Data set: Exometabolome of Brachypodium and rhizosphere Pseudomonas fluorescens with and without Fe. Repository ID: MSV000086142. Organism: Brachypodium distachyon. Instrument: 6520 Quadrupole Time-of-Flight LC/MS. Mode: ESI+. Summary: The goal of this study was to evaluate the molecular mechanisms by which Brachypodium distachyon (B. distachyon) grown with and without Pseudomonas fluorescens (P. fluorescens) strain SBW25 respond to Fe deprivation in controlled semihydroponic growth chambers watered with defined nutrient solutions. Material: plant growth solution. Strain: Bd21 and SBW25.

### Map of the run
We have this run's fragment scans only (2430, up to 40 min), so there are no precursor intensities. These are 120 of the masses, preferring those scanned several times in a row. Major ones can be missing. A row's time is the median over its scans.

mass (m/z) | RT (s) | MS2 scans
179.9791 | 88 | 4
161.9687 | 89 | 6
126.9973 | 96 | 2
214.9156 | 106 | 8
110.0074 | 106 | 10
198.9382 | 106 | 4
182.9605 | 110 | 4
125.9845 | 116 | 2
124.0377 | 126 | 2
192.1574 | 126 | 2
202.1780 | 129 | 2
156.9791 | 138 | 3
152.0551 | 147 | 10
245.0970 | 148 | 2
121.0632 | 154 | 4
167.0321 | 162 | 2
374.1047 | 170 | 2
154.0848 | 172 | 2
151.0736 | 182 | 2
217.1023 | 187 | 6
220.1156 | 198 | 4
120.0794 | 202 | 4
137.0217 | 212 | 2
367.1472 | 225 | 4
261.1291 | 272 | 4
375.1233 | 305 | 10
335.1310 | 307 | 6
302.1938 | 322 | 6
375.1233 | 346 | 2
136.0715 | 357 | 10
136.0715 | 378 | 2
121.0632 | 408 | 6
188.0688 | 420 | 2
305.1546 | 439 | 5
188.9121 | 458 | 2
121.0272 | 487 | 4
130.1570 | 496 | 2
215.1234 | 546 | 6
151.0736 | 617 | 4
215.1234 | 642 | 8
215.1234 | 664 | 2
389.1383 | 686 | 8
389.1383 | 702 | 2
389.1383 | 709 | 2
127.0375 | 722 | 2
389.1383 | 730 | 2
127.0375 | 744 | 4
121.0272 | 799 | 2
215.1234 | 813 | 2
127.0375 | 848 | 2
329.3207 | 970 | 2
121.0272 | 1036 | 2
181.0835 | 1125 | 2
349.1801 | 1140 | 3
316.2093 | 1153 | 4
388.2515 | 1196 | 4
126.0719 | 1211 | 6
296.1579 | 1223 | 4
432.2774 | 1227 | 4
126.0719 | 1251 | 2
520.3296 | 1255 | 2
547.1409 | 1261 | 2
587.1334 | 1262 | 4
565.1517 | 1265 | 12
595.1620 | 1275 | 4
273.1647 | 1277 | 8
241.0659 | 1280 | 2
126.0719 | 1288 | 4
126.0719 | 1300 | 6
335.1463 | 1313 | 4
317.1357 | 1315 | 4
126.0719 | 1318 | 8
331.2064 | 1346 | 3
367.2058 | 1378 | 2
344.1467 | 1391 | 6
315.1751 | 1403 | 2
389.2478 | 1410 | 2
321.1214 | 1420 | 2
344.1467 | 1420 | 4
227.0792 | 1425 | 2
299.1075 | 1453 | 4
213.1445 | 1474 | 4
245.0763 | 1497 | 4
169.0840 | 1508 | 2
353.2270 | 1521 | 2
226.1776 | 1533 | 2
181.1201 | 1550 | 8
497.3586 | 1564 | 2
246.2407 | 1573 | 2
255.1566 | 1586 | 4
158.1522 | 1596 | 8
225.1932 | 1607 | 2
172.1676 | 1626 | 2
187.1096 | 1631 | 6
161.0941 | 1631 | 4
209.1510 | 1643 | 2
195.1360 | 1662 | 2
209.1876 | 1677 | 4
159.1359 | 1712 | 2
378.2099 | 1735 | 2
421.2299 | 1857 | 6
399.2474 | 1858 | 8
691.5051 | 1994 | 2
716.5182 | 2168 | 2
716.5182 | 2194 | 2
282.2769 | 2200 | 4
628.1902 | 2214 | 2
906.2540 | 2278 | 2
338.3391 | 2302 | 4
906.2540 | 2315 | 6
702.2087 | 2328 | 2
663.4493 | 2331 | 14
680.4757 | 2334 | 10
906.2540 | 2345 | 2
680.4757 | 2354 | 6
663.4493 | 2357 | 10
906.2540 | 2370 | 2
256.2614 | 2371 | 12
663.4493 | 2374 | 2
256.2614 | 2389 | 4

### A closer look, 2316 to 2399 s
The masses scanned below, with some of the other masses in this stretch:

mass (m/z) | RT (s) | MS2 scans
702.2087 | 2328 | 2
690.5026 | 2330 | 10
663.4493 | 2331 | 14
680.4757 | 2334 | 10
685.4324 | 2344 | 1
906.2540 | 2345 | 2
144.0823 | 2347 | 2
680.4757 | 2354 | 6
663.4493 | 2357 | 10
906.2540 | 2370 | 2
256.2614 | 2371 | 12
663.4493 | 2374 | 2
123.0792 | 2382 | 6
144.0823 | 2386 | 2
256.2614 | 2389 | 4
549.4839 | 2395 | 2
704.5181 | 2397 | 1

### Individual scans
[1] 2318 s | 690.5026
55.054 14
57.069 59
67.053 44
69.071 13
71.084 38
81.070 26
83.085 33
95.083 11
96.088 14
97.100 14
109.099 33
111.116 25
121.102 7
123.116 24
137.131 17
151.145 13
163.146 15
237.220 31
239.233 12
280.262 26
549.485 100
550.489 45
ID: [M+H]+ of PE 32:1, C37H72NO8P (rule-based lipid annotation).
Assigned peaks: 55.054 = C4H7+; 57.069 = C4H9+; 67.053 = C5H7+; 71.084 = C5H11+; 81.070 = C6H9+; 83.085 = C6H11+; 97.100 = C7H13+; 109.099 = C8H13+; 111.116 = C8H15+; 123.116 = C9H15+; 137.131 = C10H17+; 163.146 = C12H19+; 237.220 = C16H29O+; 280.262 = C18H34NO+; 549.485 = C35H65O4+

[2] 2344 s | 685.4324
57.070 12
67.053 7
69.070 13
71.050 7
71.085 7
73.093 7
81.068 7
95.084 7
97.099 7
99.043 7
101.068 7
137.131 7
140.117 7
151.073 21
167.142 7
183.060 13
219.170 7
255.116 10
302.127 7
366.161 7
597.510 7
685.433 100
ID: Small ions: 167.142 C11H19O+, 137.131 C10H17+, 95.084 C7H11+, 71.085 C5H11+, 69.070 C5H9+, 67.053 C5H7+, 57.070 C4H9+. No confident formula. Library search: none.

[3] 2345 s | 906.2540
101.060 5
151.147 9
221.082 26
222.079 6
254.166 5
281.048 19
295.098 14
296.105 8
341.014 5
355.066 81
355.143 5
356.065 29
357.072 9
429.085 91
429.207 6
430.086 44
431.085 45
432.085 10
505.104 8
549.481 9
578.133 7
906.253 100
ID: Small ions: 151.147 C11H19+. No confident formula. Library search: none.

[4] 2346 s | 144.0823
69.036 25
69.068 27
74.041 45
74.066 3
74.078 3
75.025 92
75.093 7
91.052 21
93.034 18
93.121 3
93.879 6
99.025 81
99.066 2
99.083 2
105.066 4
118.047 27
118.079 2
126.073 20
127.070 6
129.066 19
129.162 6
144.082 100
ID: Precursor loses H2O to 126.073, C2H7N to 99.025. No confident formula. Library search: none.

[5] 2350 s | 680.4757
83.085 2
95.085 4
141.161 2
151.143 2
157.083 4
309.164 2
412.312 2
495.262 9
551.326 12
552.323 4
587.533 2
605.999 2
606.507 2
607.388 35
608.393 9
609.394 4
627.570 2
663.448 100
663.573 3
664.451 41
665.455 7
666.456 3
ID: Tentatively Tris(2,4-di-tert-butylphenyl)phosphate, CC(C)(C)c1ccc(OP(=O)(Oc2ccc(C(C)(C)C)cc2C(C)(C)C)Oc2ccc(C(C)(C)C)cc2C(C)(C)C)c(C(C)(C)C)c1 (C42H63O4P, [M+NH4]+). This ion alone may not settle the call.
Assigned peaks: 95.085 = C7H11+; 495.262 = C30H40O4P+; 551.326 = C34H48O4P+; 607.388 = C38H56O4P+ (loss of C4H11N); 663.448 = C42H64O4P+ (loss of NH3)

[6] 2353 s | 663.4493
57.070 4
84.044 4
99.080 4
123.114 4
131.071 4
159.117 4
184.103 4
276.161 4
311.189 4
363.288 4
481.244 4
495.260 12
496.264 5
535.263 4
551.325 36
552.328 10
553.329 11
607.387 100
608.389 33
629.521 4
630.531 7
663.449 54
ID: Appears at about the same time as scan 5, and together they fit one molecule, C42H63O4P, as [M+NH4]+ there and [M+H]+ here. [M+H]+ of C42H63O4P, probably Tris(2,4-di-tert-butylphenyl)phosphate, CC(C)(C)c1ccc(OP(=O)(Oc2ccc(C(C)(C)C)cc2C(C)(C)C)Oc2ccc(C(C)(C)C)cc2C(C)(C)C)c(C(C)(C)C)c1. Class: Organic phosphoric acids and derivatives.
Assigned peaks: 495.260 = C30H40O4P+; 551.325 = C34H48O4P+; 607.387 = C38H56O4P+ (loss of C4H8); 663.449 = C42H64O4P+ precursor
Possible structures for C42H63O4P [M+H]+ (probability): Tris(2,4-di-tert-butylphenyl)phosphate, CC(C)(C)c1ccc(OP(=O)(Oc2ccc(C(C)(C)C)cc2C(C)(C)C)Oc2ccc(C(C)(C)C)cc2C(C)(C)C)c(C(C)(C)C)c1 (0.84); other (0.16)

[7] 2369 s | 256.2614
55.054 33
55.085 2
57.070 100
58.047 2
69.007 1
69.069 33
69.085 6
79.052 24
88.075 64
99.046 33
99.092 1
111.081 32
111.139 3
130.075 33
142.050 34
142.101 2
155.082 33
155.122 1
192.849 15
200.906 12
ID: Ion C16H34NO+, likely [M+H]+ of C16H33NO; structure open.
Assigned peaks: 55.054 = C4H7+; 57.070 = C4H9+; 69.069 = C5H9+; 88.075 = C4H10NO+
Possible structures for C16H33NO [M+H]+ (probability): Palmitamide, CCCCCCCCCCCCCCCC(N)=O (0.44); other (0.56)

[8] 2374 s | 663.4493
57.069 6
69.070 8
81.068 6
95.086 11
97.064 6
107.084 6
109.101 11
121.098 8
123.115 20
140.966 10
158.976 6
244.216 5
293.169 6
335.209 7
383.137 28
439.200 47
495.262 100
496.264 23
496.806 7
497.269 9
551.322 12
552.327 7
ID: Likely Tris(2,4-di-tert-butylphenyl)phosphate, CC(C)(C)c1ccc(OP(=O)(Oc2ccc(C(C)(C)C)cc2C(C)(C)C)Oc2ccc(C(C)(C)C)cc2C(C)(C)C)c(C(C)(C)C)c1 or a close isomer (C42H63O4P, [M+H]+).
Assigned peaks: 57.069 = C4H9+; 69.070 = C5H9+; 81.068 = C6H9+; 97.064 = C6H9O+; 107.084 = C8H11+; 123.115 = C9H15+; 383.137 = C22H24O4P+; 439.200 = C26H32O4P+; 495.262 = C30H40O4P+; 551.322 = C34H48O4P+
Possible structures for C42H63O4P [M+H]+ (probability): Tris(2,4-di-tert-butylphenyl)phosphate, CC(C)(C)c1ccc(OP(=O)(Oc2ccc(C(C)(C)C)cc2C(C)(C)C)Oc2ccc(C(C)(C)C)cc2C(C)(C)C)c(C(C)(C)C)c1 (0.50); tris(3,5-ditert-butylphenyl) phosphate, CC(C)(C)c1cc(OP(=O)(Oc2cc(C(C)(C)C)cc(C(C)(C)C)c2)Oc2cc(C(C)(C)C)cc(C(C)(C)C)c2)cc(C(C)(C)C)c1 (0.08); tris(3,4-ditert-butylphenyl) phosphate, CC(C)(C)c1ccc(OP(=O)(Oc2ccc(C(C)(C)C)c(C(C)(C)C)c2)Oc2ccc(C(C)(C)C)c(C(C)(C)C)c2)cc1C(C)(C)C (0.05); tris(2,5-ditert-butylphenyl) phosphate, CC(C)(C)c1ccc(C(C)(C)C)c(OP(=O)(Oc2cc(C(C)(C)C)ccc2C(C)(C)C)Oc2cc(C(C)(C)C)ccc2C(C)(C)C)c1 (0.04); other (0.33)

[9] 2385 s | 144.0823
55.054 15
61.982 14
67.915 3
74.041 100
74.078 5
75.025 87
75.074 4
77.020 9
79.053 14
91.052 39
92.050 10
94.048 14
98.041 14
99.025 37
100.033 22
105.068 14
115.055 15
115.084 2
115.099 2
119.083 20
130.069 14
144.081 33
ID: Precursor loses C2H7N to 99.025, C2H6O to 98.041. Small ions: 92.050 C6H6N+, 55.054 C4H7+. No confident formula. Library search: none.

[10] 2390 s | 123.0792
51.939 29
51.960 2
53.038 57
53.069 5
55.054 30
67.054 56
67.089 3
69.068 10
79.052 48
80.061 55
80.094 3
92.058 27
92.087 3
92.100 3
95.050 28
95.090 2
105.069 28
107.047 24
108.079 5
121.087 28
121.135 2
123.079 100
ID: Ion formula C8H11O+; adduct and structure open.
Assigned peaks: 53.038 = C4H5+ (loss of C4H6O); 55.054 = C4H7+ (loss of C4H4O); 67.054 = C5H7+ (loss of C3H4O); 105.069 = C8H9+ (loss of H2O); 123.079 = C8H11O+ precursor
Possible structures for C8H10O [M+H]+ (probability): 1,5-dimethyl-7-oxabicyclo[4.1.0]hepta-2,4-diene, CC1=CC=CC2(C)OC12 (0.04); 5-methylidenehepta-3,6-dien-2-one, C=CC(=C)C=CC(C)=O (0.04); 1,6-dimethyl-7-oxabicyclo[4.1.0]hepta-2,4-diene, CC12C=CC=CC1(C)O2 (0.04); other (0.88)

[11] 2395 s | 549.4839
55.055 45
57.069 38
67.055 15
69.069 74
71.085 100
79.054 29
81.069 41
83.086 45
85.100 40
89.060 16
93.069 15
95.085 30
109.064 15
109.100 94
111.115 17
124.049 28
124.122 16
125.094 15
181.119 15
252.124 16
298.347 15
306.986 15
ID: Ion C35H65O4+, likely [M+H-H2O]+ of C35H66O5; structure open. Class: Glycerolipids. A better scan would help confirm this.
Assigned peaks: 55.055 = C4H7+; 57.069 = C4H9+; 67.055 = C5H7+; 69.069 = C5H9+; 71.085 = C5H11+; 79.054 = C6H7+; 81.069 = C6H9+; 85.100 = C6H13+; 93.069 = C7H9+; 95.085 = C7H11+; 109.064 = C7H9O+; 109.100 = C8H13+; 111.115 = C8H15+; 125.094 = C8H13O+

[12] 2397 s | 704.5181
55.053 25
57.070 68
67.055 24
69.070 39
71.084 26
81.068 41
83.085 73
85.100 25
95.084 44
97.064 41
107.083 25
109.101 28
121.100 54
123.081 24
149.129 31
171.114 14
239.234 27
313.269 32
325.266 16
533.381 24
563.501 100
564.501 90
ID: Lipid: PE 33:1 (C38H74NO8P, [M+H]+).
Assigned peaks: 55.053 = C4H7+; 57.070 = C4H9+; 69.070 = C5H9+; 81.068 = C6H9+; 83.085 = C6H11+; 85.100 = C6H13+; 95.084 = C7H11+; 97.064 = C6H9O+; 109.101 = C8H13+; 121.100 = C9H13+; 239.234 = C16H31O+; 313.269 = C19H37O3+; 563.501 = C36H67O4+

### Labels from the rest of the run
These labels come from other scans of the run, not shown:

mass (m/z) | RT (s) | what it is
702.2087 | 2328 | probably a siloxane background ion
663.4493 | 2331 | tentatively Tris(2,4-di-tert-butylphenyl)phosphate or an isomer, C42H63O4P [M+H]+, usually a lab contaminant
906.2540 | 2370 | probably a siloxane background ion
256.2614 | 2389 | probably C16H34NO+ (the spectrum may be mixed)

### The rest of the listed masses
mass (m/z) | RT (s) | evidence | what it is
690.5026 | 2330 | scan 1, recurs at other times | PE 32:1, C37H72NO8P [M+H]+ (perhaps background, or a peak's tail)
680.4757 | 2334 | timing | probably [M+NH4]+ of the molecule that gives 663.4493 (tentatively Tris(2,4-di-tert-butylphenyl)phosphate or an isomer), usually a lab contaminant
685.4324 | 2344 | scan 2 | unlabelled
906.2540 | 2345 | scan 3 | unlabelled
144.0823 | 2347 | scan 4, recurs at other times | unlabelled (perhaps background, or a peak's tail)
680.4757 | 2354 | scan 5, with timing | probably [M+NH4]+ of the molecule that gives 663.4493 (likely Tris(2,4-di-tert-butylphenyl)phosphate), usually a lab contaminant
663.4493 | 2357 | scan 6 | likely Tris(2,4-di-tert-butylphenyl)phosphate, C42H63O4P [M+H]+, usually a lab contaminant
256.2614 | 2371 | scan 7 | probably C16H33NO [M+H]+
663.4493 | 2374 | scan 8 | likely Tris(2,4-di-tert-butylphenyl)phosphate or an isomer, C42H63O4P [M+H]+, usually a lab contaminant
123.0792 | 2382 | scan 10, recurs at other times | C8H11O+ (perhaps background, or a peak's tail)
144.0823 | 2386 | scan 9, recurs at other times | unlabelled (perhaps background, or a peak's tail)
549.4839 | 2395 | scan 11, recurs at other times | probably C35H66O5 [M+H-H2O]+ (perhaps background, or a peak's tail)
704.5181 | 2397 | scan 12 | PE 33:1, C38H74NO8P [M+H]+

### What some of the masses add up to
- At 2331 s, 2 masses probably come from one molecule, tentatively Tris(2,4-di-tert-butylphenyl)phosphate or an isomer (C42H63O4P), usually a lab contaminant: 663.4493 [M+H]+ and 680.4757 [M+NH4]+.
- At 2357 s, 2 masses probably come from one molecule, likely Tris(2,4-di-tert-butylphenyl)phosphate (C42H63O4P), usually a lab contaminant: 663.4493 [M+H]+ and 680.4757 [M+NH4]+.